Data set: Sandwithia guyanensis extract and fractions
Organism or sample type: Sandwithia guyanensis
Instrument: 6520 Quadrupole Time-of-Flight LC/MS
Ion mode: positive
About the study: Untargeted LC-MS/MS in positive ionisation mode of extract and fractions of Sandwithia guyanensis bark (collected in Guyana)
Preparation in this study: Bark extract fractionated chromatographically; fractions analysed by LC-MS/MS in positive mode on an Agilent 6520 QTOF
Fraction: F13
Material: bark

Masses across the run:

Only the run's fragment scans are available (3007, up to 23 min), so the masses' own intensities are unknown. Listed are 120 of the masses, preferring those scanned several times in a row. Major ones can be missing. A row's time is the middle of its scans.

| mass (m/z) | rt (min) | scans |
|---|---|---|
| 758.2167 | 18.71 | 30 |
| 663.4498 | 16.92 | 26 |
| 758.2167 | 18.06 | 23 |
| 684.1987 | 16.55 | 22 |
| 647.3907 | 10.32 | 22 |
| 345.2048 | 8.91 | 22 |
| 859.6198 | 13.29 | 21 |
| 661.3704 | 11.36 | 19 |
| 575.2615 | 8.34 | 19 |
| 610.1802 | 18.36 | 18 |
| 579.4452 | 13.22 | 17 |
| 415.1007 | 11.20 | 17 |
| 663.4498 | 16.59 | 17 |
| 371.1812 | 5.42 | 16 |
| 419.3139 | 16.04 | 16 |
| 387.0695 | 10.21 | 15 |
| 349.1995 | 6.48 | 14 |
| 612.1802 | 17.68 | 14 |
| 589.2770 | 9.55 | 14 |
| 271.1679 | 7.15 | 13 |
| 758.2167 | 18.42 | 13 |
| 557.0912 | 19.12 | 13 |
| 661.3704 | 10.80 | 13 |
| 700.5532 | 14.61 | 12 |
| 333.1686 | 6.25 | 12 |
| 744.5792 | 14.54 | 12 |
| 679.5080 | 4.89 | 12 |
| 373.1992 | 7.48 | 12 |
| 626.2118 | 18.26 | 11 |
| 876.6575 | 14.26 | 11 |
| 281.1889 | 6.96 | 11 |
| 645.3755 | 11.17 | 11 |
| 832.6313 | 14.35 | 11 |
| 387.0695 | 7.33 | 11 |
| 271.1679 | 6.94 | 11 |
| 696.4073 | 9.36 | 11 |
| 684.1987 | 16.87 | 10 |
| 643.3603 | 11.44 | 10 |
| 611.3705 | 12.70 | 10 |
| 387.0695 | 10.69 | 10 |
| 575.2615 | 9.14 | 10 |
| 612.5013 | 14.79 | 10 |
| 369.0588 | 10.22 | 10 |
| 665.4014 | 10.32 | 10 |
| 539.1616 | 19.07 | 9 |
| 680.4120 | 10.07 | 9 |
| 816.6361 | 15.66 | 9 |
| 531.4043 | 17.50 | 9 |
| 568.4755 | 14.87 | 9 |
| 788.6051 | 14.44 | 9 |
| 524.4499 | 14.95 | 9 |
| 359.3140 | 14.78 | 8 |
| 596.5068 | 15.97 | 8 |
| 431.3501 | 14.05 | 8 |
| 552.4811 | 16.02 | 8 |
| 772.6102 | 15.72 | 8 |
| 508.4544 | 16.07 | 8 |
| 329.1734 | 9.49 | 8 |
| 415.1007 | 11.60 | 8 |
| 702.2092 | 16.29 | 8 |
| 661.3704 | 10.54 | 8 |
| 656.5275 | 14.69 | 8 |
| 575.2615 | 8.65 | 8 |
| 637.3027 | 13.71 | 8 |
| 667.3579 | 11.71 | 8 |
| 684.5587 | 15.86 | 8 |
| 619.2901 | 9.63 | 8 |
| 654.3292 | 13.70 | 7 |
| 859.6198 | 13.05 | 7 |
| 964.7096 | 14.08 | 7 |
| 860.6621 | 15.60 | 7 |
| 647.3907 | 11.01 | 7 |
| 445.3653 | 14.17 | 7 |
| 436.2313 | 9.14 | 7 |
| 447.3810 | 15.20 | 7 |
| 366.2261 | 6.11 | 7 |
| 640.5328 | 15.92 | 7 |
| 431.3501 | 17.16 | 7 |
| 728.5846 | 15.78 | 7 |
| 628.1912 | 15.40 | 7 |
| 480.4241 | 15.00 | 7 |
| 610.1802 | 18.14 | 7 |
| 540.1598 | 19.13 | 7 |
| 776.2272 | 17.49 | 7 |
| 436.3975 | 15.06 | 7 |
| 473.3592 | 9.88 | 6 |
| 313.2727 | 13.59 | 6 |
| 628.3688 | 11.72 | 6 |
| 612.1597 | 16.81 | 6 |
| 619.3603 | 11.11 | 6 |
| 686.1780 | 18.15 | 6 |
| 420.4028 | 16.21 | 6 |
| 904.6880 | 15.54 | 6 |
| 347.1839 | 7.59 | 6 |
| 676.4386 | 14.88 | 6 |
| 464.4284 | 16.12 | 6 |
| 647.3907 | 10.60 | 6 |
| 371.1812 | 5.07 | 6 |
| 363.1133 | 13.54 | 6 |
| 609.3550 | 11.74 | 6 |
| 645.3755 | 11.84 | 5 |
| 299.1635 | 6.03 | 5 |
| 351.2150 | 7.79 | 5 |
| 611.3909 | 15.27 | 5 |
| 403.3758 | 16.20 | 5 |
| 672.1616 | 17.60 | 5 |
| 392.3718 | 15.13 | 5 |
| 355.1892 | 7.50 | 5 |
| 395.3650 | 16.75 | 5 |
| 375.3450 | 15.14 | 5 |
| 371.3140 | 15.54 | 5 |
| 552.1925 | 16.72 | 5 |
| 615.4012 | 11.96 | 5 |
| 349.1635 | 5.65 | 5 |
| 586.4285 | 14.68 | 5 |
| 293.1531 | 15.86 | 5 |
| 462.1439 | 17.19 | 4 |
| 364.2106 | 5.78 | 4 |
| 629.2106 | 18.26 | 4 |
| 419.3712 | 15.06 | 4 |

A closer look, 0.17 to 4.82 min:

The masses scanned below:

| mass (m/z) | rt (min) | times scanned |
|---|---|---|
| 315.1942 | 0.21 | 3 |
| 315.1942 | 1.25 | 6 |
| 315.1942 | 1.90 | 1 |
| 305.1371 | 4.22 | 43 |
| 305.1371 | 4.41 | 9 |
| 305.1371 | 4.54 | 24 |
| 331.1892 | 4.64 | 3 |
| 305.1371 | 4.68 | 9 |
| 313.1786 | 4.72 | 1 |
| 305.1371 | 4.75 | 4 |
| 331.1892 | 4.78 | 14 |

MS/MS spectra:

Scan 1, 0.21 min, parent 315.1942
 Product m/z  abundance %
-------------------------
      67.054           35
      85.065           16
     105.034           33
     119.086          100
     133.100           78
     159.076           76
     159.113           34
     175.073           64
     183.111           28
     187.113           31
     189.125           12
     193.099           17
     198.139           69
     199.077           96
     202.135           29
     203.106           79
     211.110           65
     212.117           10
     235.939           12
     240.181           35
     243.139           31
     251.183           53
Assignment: Ion C20H27O3+, likely [M+H]+ of C20H26O3; structure open.

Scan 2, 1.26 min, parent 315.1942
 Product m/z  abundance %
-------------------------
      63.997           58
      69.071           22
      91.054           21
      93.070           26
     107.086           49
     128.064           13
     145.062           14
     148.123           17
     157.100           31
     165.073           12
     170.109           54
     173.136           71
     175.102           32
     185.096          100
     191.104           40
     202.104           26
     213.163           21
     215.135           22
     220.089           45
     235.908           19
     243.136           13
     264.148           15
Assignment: Ion formula C20H27O3+; adduct and structure open.

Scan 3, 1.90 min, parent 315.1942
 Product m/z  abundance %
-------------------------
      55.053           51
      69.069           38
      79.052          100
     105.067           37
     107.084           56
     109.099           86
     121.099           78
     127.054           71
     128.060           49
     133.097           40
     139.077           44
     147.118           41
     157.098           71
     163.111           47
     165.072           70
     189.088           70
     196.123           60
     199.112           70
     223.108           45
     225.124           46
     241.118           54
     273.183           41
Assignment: Ion formula probably C20H27O3+. Much of the strong signal is not assigned to this ion.

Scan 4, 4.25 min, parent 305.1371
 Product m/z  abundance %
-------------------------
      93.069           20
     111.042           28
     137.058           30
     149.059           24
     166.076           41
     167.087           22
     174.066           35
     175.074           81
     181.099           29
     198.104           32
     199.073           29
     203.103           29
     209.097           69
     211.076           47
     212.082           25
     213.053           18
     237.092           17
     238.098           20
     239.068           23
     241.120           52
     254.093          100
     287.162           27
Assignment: Ion formula C17H21O5+; adduct and structure open.

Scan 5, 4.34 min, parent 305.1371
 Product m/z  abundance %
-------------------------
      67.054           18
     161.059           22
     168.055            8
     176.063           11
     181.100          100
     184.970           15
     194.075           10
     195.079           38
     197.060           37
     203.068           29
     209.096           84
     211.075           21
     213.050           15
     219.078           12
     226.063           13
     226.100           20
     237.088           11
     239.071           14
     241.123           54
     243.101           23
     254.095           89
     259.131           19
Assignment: Ion C17H21O5+, likely [M+H]+ of C17H20O5; structure open. Confidence 0.91.
Assigned peaks: 67.054 C5H7+ | 181.100 C14H13+ | 209.096 C15H13O+ | 211.075 C14H11O2+ | 226.063 C14H10O3+• | 239.071 C15H11O3+ | 241.123 C16H17O2+ (CH2O2 + H2O lost) | 243.101 C15H15O3+ (C2H6O2 lost) | 254.095 C16H14O3+•

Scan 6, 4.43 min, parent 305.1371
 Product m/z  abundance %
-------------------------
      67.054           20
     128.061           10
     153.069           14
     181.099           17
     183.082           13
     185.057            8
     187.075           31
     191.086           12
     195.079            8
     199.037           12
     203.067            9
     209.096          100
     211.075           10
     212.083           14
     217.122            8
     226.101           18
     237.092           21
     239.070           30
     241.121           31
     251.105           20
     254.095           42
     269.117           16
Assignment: Ion C17H21O5+, likely [M+H]+ of C17H20O5; structure open. Confidence 0.93.
Assigned peaks: 67.054 C5H7+ | 153.069 C12H9+ | 187.075 C12H11O2+ | 191.086 C15H11+ | 209.096 C15H13O+ | 211.075 C14H11O2+ | 212.083 C14H12O2+• | 217.122 C14H17O2+ (C3H4O3 lost) | 237.092 C16H13O2+ | 239.070 C15H11O3+ | 254.095 C16H14O3+• | 269.117 C17H17O3+ (2 H2O lost)

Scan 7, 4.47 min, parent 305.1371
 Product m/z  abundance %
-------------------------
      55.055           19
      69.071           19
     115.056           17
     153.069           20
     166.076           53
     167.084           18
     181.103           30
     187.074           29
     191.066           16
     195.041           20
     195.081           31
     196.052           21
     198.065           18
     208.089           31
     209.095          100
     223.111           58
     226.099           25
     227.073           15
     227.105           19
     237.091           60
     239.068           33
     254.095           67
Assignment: Ion formula C17H21O5+; adduct and structure open. Confidence 0.99.
Assigned peaks: 55.055 C4H7+ | 69.071 C5H9+ | 153.069 C12H9+ | 195.081 C14H11O+ | 208.089 C15H12O+• | 209.095 C15H13O+ | 223.111 C16H15O+ | 226.099 C15H14O2+• | 237.091 C16H13O2+ | 254.095 C16H14O3+•
Chance of each structure for C17H20O5 [M+H]+: COC1=CC(=O)C2C=C3C(CO)=CCC(O)C3(C)CC2C1=O: 9% | COC1=CC(=O)C2=C(CC3(C)C(=C2)C(CO)=CCC3O)C1O (in silico): 3% | something else: 88%

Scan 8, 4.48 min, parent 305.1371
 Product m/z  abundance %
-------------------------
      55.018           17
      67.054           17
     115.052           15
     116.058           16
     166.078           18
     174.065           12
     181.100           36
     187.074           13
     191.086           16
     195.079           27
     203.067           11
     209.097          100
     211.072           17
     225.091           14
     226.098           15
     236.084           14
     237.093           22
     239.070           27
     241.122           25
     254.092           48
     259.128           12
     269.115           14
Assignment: Ion C17H21O5+, likely [M+H]+ of C17H20O5; structure open. Confidence 0.92.
Assigned peaks: 55.018 C3H3O+ | 67.054 C5H7+ | 166.078 C13H10+• | 181.100 C14H13+ | 187.074 C12H11O2+ | 191.086 C15H11+ | 209.097 C15H13O+ | 225.091 C15H13O2+ | 226.098 C15H14O2+• | 236.084 C16H12O2+• | 239.070 C15H11O3+ | 241.122 C16H17O2+ (CH2O2 + H2O lost)

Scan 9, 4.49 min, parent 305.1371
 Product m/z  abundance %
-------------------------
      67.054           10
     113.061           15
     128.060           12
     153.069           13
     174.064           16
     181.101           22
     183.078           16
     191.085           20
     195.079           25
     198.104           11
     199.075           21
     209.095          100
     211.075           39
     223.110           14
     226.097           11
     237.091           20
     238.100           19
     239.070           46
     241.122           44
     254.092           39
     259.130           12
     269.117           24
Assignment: Ion C17H21O5+, likely [M+H]+ of C17H20O5; structure open. Confidence 0.92.
Assigned peaks: 67.054 C5H7+ | 113.061 C6H9O2+ | 181.101 C14H13+ | 191.085 C15H11+ | 198.104 C14H14O+• | 199.075 C13H11O2+ | 209.095 C15H13O+ | 211.075 C14H11O2+ | 237.091 C16H13O2+ | 238.100 C16H14O2+• | 239.070 C15H11O3+ | 241.122 C16H17O2+ (CH2O2 + H2O lost) | 269.117 C17H17O3+ (2 H2O lost)

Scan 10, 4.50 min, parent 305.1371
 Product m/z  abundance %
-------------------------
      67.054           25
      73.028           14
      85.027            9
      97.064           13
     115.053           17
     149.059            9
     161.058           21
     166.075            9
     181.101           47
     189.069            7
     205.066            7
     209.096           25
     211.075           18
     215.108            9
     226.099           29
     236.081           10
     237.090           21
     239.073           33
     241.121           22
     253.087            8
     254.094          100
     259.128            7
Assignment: Ion formula C17H21O5+; adduct and structure open. Confidence 0.99.
Assigned peaks: 67.054 C5H7+ | 73.028 C3H5O2+ | 97.064 C6H9O+ | 149.059 C9H9O2+ | 181.101 C14H13+ | 205.066 C15H9O+ | 209.096 C15H13O+ | 211.075 C14H11O2+ | 215.108 C14H15O2+ (C3H6O3 lost) | 226.099 C15H14O2+• | 241.121 C16H17O2+ (CH2O2 + H2O lost) | 253.087 C16H13O3+ | 254.094 C16H14O3+•
Chance of each structure for C17H20O5 [M+H]+: COC1=CC(=O)C2C=C3C(CO)=CCC(O)C3(C)CC2C1=O: 10% | something else: 90%

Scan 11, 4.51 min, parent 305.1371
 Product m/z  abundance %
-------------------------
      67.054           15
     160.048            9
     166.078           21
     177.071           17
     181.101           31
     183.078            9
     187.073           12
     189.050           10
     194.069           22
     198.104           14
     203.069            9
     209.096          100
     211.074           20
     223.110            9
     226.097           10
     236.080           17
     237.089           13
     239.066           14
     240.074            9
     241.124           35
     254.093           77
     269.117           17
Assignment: Ion C17H21O5+, likely [M+H]+ of C17H20O5; structure open. Confidence 0.93.
Assigned peaks: 67.054 C5H7+ | 166.078 C13H10+• | 177.071 C14H9+ | 181.101 C14H13+ | 198.104 C14H14O+• | 209.096 C15H13O+ | 254.093 C16H14O3+• | 269.117 C17H17O3+ (2 H2O lost)

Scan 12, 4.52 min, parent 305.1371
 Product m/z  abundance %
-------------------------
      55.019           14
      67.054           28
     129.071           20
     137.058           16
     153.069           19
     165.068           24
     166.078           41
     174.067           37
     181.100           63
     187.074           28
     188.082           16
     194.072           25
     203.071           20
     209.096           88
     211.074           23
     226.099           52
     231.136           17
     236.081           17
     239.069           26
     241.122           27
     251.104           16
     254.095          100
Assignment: Ion C17H21O5+, likely [M+H]+ of C17H20O5; structure open. Confidence 0.94.
Assigned peaks: 67.054 C5H7+ | 153.069 C12H9+ | 166.078 C13H10+• | 174.067 C11H10O2+• | 181.100 C14H13+ | 209.096 C15H13O+ | 226.099 C15H14O2+• | 241.122 C16H17O2+ (CH2O2 + H2O lost) | 254.095 C16H14O3+•

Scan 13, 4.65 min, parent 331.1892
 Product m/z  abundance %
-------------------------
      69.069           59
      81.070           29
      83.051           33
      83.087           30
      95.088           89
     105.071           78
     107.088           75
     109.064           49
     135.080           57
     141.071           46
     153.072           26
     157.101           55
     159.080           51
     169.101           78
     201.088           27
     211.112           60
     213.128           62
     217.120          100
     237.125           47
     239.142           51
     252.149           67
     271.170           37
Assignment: Ion formula C20H27O4+; adduct and structure open.

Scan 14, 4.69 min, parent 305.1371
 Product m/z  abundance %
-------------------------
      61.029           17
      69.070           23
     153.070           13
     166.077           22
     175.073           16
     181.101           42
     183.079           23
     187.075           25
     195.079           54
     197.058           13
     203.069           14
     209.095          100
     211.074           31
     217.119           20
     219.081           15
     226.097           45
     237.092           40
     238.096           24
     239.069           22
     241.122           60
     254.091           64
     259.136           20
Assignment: Ion C17H21O5+, likely [M+H]+ of C17H20O5; structure open.

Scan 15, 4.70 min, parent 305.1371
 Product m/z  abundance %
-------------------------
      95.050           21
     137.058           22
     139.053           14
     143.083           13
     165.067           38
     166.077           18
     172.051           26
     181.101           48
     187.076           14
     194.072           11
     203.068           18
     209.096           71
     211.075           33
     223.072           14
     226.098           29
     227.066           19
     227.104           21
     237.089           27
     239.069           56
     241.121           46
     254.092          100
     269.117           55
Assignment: Ion C17H21O5+, likely [M+H]+ of C17H20O5; structure open.

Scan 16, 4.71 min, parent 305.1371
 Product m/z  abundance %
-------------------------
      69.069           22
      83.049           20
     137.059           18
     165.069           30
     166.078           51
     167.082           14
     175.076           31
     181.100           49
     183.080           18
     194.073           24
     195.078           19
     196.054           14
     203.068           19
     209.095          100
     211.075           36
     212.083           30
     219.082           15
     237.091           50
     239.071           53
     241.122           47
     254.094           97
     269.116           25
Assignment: Ion C17H21O5+, likely [M+H]+ of C17H20O5; structure open. Confidence 0.94.
Assigned peaks: 83.049 C5H7O+ | 165.069 C13H9+ | 166.078 C13H10+• | 175.076 C11H11O2+ | 181.100 C14H13+ | 183.080 C13H11O+ | 194.073 C14H10O+• | 211.075 C14H11O2+ | 212.083 C14H12O2+• | 237.091 C16H13O2+ | 239.071 C15H11O3+ | 241.122 C16H17O2+ (CH2O2 + H2O lost) | 254.094 C16H14O3+• | 269.116 C17H17O3+ (2 H2O lost)

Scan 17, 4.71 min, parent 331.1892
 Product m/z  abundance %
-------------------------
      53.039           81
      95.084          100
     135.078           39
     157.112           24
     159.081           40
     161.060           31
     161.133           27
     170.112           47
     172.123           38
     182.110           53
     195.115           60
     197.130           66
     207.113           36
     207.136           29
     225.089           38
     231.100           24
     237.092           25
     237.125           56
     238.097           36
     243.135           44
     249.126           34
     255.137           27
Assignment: Ion formula C20H27O4+; adduct and structure open. Much of the strong signal is not assigned to this ion.

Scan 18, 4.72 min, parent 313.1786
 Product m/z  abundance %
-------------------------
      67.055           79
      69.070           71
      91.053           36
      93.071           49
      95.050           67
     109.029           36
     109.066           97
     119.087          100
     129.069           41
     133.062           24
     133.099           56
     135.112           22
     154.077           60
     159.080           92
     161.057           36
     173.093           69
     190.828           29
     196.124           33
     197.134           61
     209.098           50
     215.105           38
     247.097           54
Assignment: Ion C20H25O3+, likely [M+H]+ of C20H24O3; structure open.

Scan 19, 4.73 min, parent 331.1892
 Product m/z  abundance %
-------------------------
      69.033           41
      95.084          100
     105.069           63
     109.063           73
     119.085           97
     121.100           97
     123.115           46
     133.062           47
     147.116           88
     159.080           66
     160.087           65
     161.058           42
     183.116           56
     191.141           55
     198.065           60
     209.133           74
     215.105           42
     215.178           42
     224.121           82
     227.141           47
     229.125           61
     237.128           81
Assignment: Ion C20H27O4+, likely [M+H]+ of C20H26O4; structure open.

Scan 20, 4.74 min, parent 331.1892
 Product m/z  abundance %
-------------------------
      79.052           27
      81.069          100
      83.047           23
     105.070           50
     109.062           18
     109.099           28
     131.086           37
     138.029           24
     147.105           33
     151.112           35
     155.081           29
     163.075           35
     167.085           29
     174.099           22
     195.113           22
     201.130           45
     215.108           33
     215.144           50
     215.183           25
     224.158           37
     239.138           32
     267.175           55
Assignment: Ion formula C20H27O4+; adduct and structure open.

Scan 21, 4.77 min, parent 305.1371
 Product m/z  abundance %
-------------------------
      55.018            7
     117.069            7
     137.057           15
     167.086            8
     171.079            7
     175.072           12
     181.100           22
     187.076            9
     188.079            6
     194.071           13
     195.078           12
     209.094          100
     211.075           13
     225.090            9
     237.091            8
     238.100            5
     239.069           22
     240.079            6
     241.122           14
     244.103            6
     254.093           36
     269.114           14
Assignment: Ion formula C17H21O5+; adduct and structure open. A better scan would help confirm this.

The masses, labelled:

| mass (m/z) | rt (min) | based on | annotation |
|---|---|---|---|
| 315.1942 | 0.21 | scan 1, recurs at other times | probably C20H26O3 [M+H]+ (perhaps background, or a peak's tail) |
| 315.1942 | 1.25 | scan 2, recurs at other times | probably C20H27O3+ (perhaps background, or a peak's tail) |
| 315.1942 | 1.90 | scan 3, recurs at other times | tentatively C20H27O3+ (the spectrum may be mixed) (perhaps background, or a peak's tail) |
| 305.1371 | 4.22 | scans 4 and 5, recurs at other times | probably C17H20O5 [M+H]+ (perhaps background, or a peak's tail) |
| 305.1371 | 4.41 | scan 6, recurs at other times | probably C17H20O5 [M+H]+ (perhaps background, or a peak's tail) |
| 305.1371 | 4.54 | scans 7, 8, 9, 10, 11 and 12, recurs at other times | probably C17H20O5 [M+H]+ (perhaps background, or a peak's tail) |
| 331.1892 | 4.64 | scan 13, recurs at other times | probably C20H27O4+ (perhaps background, or a peak's tail) |
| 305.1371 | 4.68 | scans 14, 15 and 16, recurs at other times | probably C17H20O5 [M+H]+ (perhaps background, or a peak's tail) |
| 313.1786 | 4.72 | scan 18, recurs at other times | probably C20H24O3 [M+H]+ (perhaps background, or a peak's tail) |
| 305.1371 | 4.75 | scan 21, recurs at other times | probably C17H21O5+ (perhaps background, or a peak's tail) |
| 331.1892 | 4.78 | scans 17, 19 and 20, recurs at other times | probably C20H26O4 [M+H]+ (perhaps background, or a peak's tail) |